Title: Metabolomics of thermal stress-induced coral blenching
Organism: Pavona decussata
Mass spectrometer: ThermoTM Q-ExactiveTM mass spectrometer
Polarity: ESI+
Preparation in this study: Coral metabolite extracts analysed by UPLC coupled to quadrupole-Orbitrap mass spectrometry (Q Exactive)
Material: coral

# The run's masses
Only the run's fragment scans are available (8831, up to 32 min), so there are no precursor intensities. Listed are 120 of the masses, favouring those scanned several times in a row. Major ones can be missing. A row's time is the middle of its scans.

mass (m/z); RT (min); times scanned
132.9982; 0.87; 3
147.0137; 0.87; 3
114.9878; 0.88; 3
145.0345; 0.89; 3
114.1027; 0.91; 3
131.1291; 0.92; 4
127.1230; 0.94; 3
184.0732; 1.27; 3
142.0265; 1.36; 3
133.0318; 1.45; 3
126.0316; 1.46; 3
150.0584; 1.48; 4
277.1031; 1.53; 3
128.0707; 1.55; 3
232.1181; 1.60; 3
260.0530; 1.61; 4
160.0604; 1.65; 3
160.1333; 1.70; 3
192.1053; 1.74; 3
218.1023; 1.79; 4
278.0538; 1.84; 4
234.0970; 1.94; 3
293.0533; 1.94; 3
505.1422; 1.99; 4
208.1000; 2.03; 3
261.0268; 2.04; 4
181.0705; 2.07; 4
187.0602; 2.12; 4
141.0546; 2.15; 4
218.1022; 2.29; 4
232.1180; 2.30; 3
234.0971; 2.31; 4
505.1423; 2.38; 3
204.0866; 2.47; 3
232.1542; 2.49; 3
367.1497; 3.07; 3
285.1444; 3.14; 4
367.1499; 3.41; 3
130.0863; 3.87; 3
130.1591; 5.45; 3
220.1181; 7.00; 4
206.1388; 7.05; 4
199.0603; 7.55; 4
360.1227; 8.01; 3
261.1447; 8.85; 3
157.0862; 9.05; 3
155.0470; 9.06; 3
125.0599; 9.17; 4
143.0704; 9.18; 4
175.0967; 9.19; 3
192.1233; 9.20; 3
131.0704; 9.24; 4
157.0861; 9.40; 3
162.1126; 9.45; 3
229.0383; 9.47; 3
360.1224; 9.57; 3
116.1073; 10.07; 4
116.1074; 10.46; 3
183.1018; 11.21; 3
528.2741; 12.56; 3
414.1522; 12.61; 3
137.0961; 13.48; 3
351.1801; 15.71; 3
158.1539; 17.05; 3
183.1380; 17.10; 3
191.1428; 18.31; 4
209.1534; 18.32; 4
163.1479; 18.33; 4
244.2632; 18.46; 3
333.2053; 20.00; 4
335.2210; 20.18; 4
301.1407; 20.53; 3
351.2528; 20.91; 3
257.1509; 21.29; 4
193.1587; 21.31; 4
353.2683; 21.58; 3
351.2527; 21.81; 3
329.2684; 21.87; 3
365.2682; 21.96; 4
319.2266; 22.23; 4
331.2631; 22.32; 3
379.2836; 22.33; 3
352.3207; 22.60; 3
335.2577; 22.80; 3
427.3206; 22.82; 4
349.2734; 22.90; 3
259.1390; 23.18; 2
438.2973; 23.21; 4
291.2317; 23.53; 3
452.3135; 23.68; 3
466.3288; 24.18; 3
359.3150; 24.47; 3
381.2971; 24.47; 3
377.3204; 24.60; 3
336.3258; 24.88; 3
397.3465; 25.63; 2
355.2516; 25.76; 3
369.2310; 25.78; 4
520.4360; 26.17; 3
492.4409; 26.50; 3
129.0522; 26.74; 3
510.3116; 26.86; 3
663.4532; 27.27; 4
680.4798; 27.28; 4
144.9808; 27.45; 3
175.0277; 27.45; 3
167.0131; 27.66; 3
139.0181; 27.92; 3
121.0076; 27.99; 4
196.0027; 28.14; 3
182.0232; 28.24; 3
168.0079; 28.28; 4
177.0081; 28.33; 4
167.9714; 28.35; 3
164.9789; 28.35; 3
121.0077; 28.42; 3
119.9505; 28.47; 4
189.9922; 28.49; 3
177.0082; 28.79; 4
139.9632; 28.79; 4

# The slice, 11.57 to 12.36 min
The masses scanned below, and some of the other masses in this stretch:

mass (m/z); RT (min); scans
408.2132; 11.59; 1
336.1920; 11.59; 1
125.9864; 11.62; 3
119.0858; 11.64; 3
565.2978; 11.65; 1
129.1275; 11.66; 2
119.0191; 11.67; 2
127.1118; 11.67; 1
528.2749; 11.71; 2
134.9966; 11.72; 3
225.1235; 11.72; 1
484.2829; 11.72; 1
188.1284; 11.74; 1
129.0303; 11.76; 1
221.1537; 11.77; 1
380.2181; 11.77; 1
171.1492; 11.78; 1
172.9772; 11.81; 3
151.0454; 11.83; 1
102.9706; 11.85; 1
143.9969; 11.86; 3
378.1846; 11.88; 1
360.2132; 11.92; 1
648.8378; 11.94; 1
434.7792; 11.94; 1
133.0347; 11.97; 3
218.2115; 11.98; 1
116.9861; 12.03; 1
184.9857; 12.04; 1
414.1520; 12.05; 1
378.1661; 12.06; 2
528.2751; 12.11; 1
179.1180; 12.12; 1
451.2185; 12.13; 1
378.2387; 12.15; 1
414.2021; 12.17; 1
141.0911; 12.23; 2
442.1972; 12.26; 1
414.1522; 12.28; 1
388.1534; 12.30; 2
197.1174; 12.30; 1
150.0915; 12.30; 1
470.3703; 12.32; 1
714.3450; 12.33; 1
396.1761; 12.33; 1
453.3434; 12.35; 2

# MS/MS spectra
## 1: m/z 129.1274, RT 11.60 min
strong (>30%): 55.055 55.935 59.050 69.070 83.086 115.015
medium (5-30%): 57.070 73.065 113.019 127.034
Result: C8H17O+; most likely C8H16O as [M+H]+. No structure assigned. Confidence 0.94.
Peaks: 55.055 C4H7+ loss of C4H10O; 57.070 C4H9+ loss of C4H8O; 59.050 C3H7O+ loss of C5H10; 69.070 C5H9+ loss of C3H8O; 73.065 C4H9O+ loss of C4H8; 83.086 C6H11+ loss of C2H6O
Candidates for C8H16O [M+H]+, with the chance of each: 1-Octen-3-ol, C=CC(O)CCCCC (44%); none of these (56%)

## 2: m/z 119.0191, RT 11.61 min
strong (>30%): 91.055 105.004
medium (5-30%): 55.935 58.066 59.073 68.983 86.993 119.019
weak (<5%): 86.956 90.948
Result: Reads as magnesium adduct ion (MgC2H7O4+). Confidence 0.75.

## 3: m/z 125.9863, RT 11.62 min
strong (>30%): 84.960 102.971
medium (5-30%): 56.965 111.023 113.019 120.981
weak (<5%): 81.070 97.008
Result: Reads as calcium adduct ion (CaC3H4NO2+). Confidence 0.65.

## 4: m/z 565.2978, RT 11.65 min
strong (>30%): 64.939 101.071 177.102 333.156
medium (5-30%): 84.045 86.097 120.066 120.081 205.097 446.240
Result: C26H41N6O8+; most likely C26H40N6O8 as [M+H]+. No structure assigned. Confidence 0.99.
Peaks: 84.045 C4H6NO+; 86.097 C5H12N+; 101.071 C4H9N2O+; 120.066 C4H10NO3+; 120.081 C8H10N+; 177.102 C10H13N2O+; 205.097 C11H13N2O2+; 446.240 C22H32N5O5+

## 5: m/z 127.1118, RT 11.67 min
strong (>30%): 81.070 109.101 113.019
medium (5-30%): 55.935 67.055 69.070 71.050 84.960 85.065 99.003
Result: C8H15O+; most likely C8H14O as [M+H]+. No structure assigned.

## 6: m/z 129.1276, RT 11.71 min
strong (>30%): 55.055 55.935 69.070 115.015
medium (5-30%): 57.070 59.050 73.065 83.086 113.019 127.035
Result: C8H17O+; most likely C8H16O as [M+H]+. No structure assigned. Confidence 0.94.
Peaks: 55.055 C4H7+ loss of C4H10O; 57.070 C4H9+ loss of C4H8O; 59.050 C3H7O+ loss of C5H10; 69.070 C5H9+ loss of C3H8O; 73.065 C4H9O+ loss of C4H8; 83.086 C6H11+ loss of C2H6O
Candidates for C8H16O [M+H]+, with the chance of each: 1-Octen-3-ol, C=CC(O)CCCCC (44%); none of these (56%)

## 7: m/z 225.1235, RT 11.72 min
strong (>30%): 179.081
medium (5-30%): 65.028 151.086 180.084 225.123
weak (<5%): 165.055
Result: C11H17N2O3+; most likely C11H16N2O3 as [M+H]+. No structure assigned. Confidence 0.92.
Peaks: 151.086 C8H11N2O+ loss of C3H6O2; 165.055 C9H9O3+ loss of C2H8N2; 179.081 C9H11N2O2+ loss of C2H6O; 225.123 precursor

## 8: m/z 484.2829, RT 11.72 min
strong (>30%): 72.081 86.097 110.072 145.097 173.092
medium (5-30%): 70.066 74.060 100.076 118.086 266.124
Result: By mass alone: 173.092 C7H13N2O3+, 145.097 C6H13N2O2+, 118.086 C5H12NO2+, 110.072 C5H8N3+, 100.076 C5H10NO+, 86.097 C5H12N+, 74.060 C3H8NO+, 72.081 C4H10N+, 70.066 C4H8N+. Often a marker: 110.072 (histidine immonium), 86.097 (leucine or isoleucine immonium), 70.066 (proline immonium); isomers are possible.

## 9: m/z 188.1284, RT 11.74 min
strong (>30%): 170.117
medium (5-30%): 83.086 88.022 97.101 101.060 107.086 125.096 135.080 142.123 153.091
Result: Tentatively 9-amino-9-oxononanoic acid, NC(=O)CCCCCCCC(=O)O (C9H17NO3, [M+H]+). Confidence 0.50.
Peaks: 83.086 C6H11+; 97.101 C7H13+ loss of C2H5NO3; 101.060 C5H9O2+ loss of C4H9NO; 107.086 C8H11+; 125.096 C8H13O+ loss of CH5NO2; 135.080 C9H11O+ loss of 2 H2O + NH3; 142.123 C8H16NO+ loss of CH2O2; 153.091 C9H13O2+ loss of H2O + NH3; 170.117 C9H16NO2+ loss of H2O
Candidates for C9H17NO3 [M+H]+, with the chance of each: 9-amino-9-oxononanoic acid, NC(=O)CCCCCCCC(=O)O (50%); 8-amino-7-oxononanoic acid, CC(N)C(=O)CCCCCC(=O)O (7%); 8-amino-2-methyl-8-oxooctanoic acid, CC(CCCCCC(N)=O)C(=O)O (5%); none of these (38%)

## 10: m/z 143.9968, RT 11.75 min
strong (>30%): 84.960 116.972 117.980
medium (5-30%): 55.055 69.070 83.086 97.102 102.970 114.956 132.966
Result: Likely inorganic or metal-containing ion. Confidence 0.80.

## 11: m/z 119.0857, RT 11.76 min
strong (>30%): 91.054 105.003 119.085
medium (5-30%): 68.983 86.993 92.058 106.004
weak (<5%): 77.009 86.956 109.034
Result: The ion is C9H11+. May be an in-source fragment.

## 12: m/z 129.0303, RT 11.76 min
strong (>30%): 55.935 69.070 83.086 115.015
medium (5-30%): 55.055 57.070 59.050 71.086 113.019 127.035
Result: Unassigned.

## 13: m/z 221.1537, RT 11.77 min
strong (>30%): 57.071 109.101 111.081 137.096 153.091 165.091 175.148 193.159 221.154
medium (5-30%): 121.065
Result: The ion is C14H21O2+. Confidence 1.00.
Peaks: 57.071 C4H9+; 109.101 C8H13+; 111.081 C7H11O+; 121.065 C8H9O+; 137.096 C9H13O+ loss of C5H8O; 153.091 C9H13O2+ loss of C5H8; 165.091 C10H13O2+ loss of C4H8; 175.148 C13H19+ loss of CH2O2; 193.159 C13H21O+ loss of CO; 221.154 precursor

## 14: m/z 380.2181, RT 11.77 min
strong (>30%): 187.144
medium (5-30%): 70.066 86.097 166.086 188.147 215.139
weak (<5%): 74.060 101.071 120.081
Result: C19H30N3O5+; most likely C19H29N3O5 as [M+H]+. No structure assigned. Confidence 0.99. Likely class: Polypeptides.
Peaks: 70.066 C4H8N+; 86.097 C5H12N+; 101.071 C4H9N2O+; 120.081 C8H10N+; 166.086 C9H12NO2+; 187.144 C9H19N2O2+; 215.139 C10H19N2O3+
Candidates for C19H29N3O5 [M+H]+, with the chance of each: Thr-Ile-Phe, CCC(C)C(NC(=O)C(N)C(C)O)C(=O)NC(Cc1ccccc1)C(=O)O (44%); Thr-Leu-Phe, CC(C)CC(NC(=O)C(N)C(C)O)C(=O)NC(Cc1ccccc1)C(=O)O (7%); none of these (49%)

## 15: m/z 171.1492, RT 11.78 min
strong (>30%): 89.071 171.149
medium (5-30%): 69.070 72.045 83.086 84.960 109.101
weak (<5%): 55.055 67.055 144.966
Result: Tentatively 3-Cyclohexyl-1,1-dimethylurea, CN(C)C(=O)NC1CCCCC1 (C9H18N2O, [M+H]+). Confidence 0.61.
Peaks: 55.055 C4H7+; 67.055 C5H7+; 69.070 C5H9+; 72.045 C3H6NO+ loss of C6H13N; 83.086 C6H11+ loss of C3H8N2O; 89.071 C3H9N2O+ loss of C6H10; 109.101 C8H13+ loss of CH6N2O; 171.149 precursor
Candidates for C9H18N2O [M+H]+, with the chance of each: 3-Cyclohexyl-1,1-dimethylurea, CN(C)C(=O)NC1CCCCC1 (61%); none of these (39%)

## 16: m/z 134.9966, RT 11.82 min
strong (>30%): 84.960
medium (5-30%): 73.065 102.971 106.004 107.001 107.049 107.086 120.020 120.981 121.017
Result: Likely metal adduct ion. Confidence 0.83.

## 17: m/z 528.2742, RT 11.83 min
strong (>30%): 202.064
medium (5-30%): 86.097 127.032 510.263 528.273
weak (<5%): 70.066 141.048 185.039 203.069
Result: Tentative formulas, best first: C25H42N3O7S+, score 0.64. If right, neutral C25H41N3O7S, [M+H]+. Under C25H42N3O7S+: fragments: 510.263 C25H40N3O6S+, 127.032 C5H7N2S+, 86.097 C5H12N+. Losses from the precursor: H2O to 510.263.

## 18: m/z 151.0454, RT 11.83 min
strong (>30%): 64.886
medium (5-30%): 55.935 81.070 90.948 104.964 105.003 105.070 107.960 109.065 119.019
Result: Losses from the precursor: CH4O to 119.019, C2H6O to 105.003. By mass alone: 105.070 C8H9+.

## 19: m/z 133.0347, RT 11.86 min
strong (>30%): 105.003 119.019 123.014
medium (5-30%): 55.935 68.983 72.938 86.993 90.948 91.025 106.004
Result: Reads as magnesium adduct ion (MgC3H9O4+). Confidence 0.97.

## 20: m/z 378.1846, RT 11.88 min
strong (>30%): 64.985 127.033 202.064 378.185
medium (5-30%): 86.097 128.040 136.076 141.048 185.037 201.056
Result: By mass alone: 136.076 C8H10NO+, 86.097 C5H12N+. Often a marker: 86.097 (leucine or isoleucine immonium); isomers are possible.

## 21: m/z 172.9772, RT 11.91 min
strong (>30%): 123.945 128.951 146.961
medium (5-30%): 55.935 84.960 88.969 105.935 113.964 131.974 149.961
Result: Likely inorganic or metal-containing ion. Confidence 0.80.

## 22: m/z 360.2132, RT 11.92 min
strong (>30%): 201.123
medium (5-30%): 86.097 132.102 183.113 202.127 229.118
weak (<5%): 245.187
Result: C16H30N3O6+; most likely C16H29N3O6 as [M+H]+. No structure assigned. Confidence 0.98.
Peaks: 86.097 C5H12N+; 132.102 C6H14NO2+; 183.113 C9H15N2O2+; 201.123 C9H17N2O3+; 229.118 C10H17N2O4+
Candidates for C16H29N3O6 [M+H]+, with the chance of each: Asp-Ile-Ile, CCC(C)C(NC(=O)C(NC(=O)C(N)CC(=O)O)C(C)CC)C(=O)O (11%); Asp-Leu-Ile, CCC(C)C(NC(=O)C(CC(C)C)NC(=O)C(N)CC(=O)O)C(=O)O (8%); Asp-Leu-Leu, CC(C)CC(NC(=O)C(CC(C)C)NC(=O)C(N)CC(=O)O)C(=O)O (7%); Asp-Ile-Leu, CCC(C)C(NC(=O)C(N)CC(=O)O)C(=O)NC(CC(C)C)C(=O)O (7%); none of these (67%)

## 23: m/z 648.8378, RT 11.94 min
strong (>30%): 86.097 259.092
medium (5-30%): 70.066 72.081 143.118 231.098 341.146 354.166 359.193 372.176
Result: By mass alone: 143.118 C7H15N2O+, 86.097 C5H12N+, 72.081 C4H10N+, 70.066 C4H8N+. Often a marker: 86.097 (leucine or isoleucine immonium), 70.066 (proline immonium); isomers are possible.

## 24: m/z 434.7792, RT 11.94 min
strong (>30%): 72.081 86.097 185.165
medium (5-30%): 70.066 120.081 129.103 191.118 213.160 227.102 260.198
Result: By mass alone: 129.103 C6H13N2O+, 120.081 C8H10N+, 86.097 C5H12N+, 72.081 C4H10N+, 70.066 C4H8N+. Often a marker: 120.081 (phenylalanine immonium), 86.097 (leucine or isoleucine immonium); isomers are possible.

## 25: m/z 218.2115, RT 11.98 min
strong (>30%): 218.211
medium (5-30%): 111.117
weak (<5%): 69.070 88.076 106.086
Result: The ion is C12H28NO2+. Confidence 1.00.
Peaks: 69.070 C5H9+; 88.076 C4H10NO+; 106.086 C4H12NO2+; 111.117 C8H15+; 218.211 precursor

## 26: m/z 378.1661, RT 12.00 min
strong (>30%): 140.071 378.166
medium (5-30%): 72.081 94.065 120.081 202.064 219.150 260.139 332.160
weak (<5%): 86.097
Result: C18H24N3O6+; most likely C18H23N3O6 as [M+H]+. No structure assigned. Confidence 0.72.
Peaks: 72.081 C4H10N+; 86.097 C5H12N+; 94.065 C6H8N+; 120.081 C8H10N+; 140.071 C7H10NO2+; 219.150 C13H19N2O+; 260.139 C14H18N3O2+; 332.160 C17H22N3O4+ loss of CH2O2; 378.166 precursor

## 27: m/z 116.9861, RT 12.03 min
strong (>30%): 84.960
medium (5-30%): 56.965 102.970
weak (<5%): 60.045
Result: Likely inorganic or metal-containing ion. Confidence 0.80.

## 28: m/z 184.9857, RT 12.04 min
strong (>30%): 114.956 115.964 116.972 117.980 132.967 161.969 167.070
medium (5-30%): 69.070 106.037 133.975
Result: Likely inorganic or metal-containing ion. Confidence 0.80.

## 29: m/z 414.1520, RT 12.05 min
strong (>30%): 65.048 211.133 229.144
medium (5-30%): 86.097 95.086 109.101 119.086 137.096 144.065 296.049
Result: By mass alone: 144.065 C6H10NO3+, 137.096 C9H13O+, 119.086 C9H11+, 109.101 C8H13+, 95.086 C7H11+, 86.097 C5H12N+. Often a marker: 86.097 (leucine or isoleucine immonium); isomers are possible.

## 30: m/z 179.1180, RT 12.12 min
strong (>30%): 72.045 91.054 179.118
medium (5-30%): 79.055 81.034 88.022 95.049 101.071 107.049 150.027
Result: The ion is C10H15N2O+. Confidence 1.00.
Peaks: 72.045 C3H6NO+; 79.055 C6H7+; 81.034 C5H5O+ loss of C5H10N2; 91.054 C7H7+ loss of C3H8N2O; 95.049 C6H7O+ loss of C4H8N2; 101.071 C4H9N2O+ loss of C6H6; 107.049 C7H7O+ loss of C3H8N2; 179.118 precursor

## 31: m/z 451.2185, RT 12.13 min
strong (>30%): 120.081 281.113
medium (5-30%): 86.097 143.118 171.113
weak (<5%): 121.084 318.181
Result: C21H31N4O7+; most likely C21H30N4O7 as [M+H]+. No structure assigned. Confidence 0.99.
Peaks: 86.097 C5H12N+; 120.081 C8H10N+; 143.118 C7H15N2O+; 171.113 C8H15N2O2+; 281.113 C13H17N2O5+

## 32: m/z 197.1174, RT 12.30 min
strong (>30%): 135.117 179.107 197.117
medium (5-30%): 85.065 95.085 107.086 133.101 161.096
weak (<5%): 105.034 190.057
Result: Formula C11H16O3, ion [M+H]+. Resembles Loliolide (CC1(C)CC(O)CC2(C)OC(=O)C=C12) but not peak for peak; possibly an isomer.
Peaks: 95.085 C7H11+; 107.086 C8H11+ loss of C3H6O3; 133.101 C10H13+ loss of CH2O2 + H2O; 135.117 C10H15+ loss of CH2O3; 161.096 C11H13O+ loss of 2 H2O; 179.107 C11H15O2+ loss of H2O; 197.117 precursor

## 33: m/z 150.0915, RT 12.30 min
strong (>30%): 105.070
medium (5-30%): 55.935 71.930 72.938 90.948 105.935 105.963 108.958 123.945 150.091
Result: The ion is C9H12NO+. Confidence 0.92.
Peaks: 105.070 C8H9+ loss of CH3NO; 150.091 precursor

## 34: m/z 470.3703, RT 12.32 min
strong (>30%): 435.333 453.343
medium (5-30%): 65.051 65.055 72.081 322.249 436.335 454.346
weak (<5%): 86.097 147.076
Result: C24H48N5O4+; most likely C24H44N4O4 as [M+NH4]+. No structure assigned. Confidence 0.75.
Peaks: 72.081 C4H10N+; 86.097 C5H12N+; 322.249 C18H32N3O2+; 435.333 C24H43N4O3+ loss of H2O + NH3; 453.343 C24H45N4O4+ loss of NH3
Candidates for C24H44N4O4 [M+NH4]+, with the chance of each: O=C1CCCCCNC(=O)CCCCCNC(=O)CCCCCNC(=O)CCCCCN1 (34%); CC(C)CC1NC(=O)C(CC(C)C)NC(=O)C(CC(C)C)NC(=O)C(CC(C)C)NC1=O (6%); none of these (60%)

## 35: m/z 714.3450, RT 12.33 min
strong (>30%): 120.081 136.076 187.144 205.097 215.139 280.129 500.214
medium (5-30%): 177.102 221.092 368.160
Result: C34H48N7O10+; most likely C34H47N7O10 as [M+H]+. No structure assigned. Confidence 0.97.
Peaks: 120.081 C8H10N+; 136.076 C8H10NO+; 177.102 C10H13N2O+; 187.144 C9H19N2O2+; 205.097 C11H13N2O2+; 215.139 C10H19N2O3+; 221.092 C11H13N2O3+; 280.129 C13H18N3O4+; 500.214 C24H30N5O7+

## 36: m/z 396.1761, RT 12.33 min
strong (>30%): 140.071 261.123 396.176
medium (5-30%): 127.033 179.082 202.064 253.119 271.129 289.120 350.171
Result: The ion is C18H26N3O7+. Confidence 0.96.
Peaks: 140.071 C7H10NO2+; 179.082 C9H11N2O2+; 253.119 C12H17N2O4+; 261.123 C14H17N2O3+; 271.129 C12H19N2O5+; 289.120 C15H17N2O4+; 350.171 C17H24N3O5+ loss of CH2O2; 396.176 precursor

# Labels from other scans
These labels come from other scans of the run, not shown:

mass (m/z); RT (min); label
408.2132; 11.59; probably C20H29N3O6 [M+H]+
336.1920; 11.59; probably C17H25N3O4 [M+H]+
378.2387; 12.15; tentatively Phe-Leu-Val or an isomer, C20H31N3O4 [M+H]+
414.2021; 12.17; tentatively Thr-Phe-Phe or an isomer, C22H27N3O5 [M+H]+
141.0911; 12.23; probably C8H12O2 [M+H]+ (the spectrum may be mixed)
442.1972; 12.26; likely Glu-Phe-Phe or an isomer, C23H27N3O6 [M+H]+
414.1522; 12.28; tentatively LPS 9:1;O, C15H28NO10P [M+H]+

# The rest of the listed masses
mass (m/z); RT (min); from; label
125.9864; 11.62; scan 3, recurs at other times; probably a calcium adduct ion (perhaps background, or a peak's tail)
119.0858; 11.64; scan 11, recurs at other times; probably C9H11+ (perhaps background, or a peak's tail)
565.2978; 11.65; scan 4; probably C26H40N6O8 [M+H]+
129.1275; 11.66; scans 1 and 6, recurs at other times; probably C8H16O [M+H]+ (perhaps background, or a peak's tail)
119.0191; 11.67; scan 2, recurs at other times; probably a magnesium adduct ion (perhaps background, or a peak's tail)
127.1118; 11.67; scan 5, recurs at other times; probably C8H14O [M+H]+ (perhaps background, or a peak's tail)
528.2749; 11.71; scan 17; unassigned
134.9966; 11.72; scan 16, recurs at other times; probably a metal adduct ion (perhaps background, or a peak's tail)
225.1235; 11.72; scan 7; probably C11H16N2O3 [M+H]+
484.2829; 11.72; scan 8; unassigned
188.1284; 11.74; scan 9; tentatively 9-amino-9-oxononanoic acid, C9H17NO3 [M+H]+
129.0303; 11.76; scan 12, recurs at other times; unassigned (perhaps background, or a peak's tail)
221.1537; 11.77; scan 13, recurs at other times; C14H21O2+ (perhaps background, or a peak's tail)
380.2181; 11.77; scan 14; probably C19H29N3O5 [M+H]+
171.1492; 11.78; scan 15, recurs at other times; tentatively 3-Cyclohexyl-1,1-dimethylurea, C9H18N2O [M+H]+ (perhaps background, or a peak's tail)
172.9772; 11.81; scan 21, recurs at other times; probably an inorganic or metal-containing ion (perhaps background, or a peak's tail)
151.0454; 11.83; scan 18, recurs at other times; unassigned (perhaps background, or a peak's tail)
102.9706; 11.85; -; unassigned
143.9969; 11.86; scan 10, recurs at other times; probably an inorganic or metal-containing ion (perhaps background, or a peak's tail)
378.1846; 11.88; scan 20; unassigned
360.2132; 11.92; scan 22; probably C16H29N3O6 [M+H]+
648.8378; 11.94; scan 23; unassigned
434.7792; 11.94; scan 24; unassigned
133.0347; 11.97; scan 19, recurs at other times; probably a magnesium adduct ion (perhaps background, or a peak's tail)
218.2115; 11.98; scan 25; C12H28NO2+
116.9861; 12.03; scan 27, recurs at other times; probably an inorganic or metal-containing ion (perhaps background, or a peak's tail)
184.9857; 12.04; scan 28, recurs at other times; probably an inorganic or metal-containing ion (perhaps background, or a peak's tail)
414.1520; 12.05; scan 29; unassigned
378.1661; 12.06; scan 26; probably C18H23N3O6 [M+H]+
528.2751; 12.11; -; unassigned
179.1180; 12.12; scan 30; C10H15N2O+
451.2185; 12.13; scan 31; probably C21H30N4O7 [M+H]+
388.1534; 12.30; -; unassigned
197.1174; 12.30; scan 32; tentatively Loliolide or an isomer, C11H16O3 [M+H]+
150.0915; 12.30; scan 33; C9H12NO+
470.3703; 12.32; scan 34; probably C24H44N4O4 [M+NH4]+
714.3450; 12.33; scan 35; probably C34H47N7O10 [M+H]+
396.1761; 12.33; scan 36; C18H26N3O7+
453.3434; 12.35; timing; probably [M+H]+ of the molecule that gives 470.3703 (C24H44N4O4)

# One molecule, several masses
- At 12.32 min, 2 masses probably come from one molecule, C24H44N4O4: 470.3703 [M+NH4]+ and 453.3434 [M+H]+.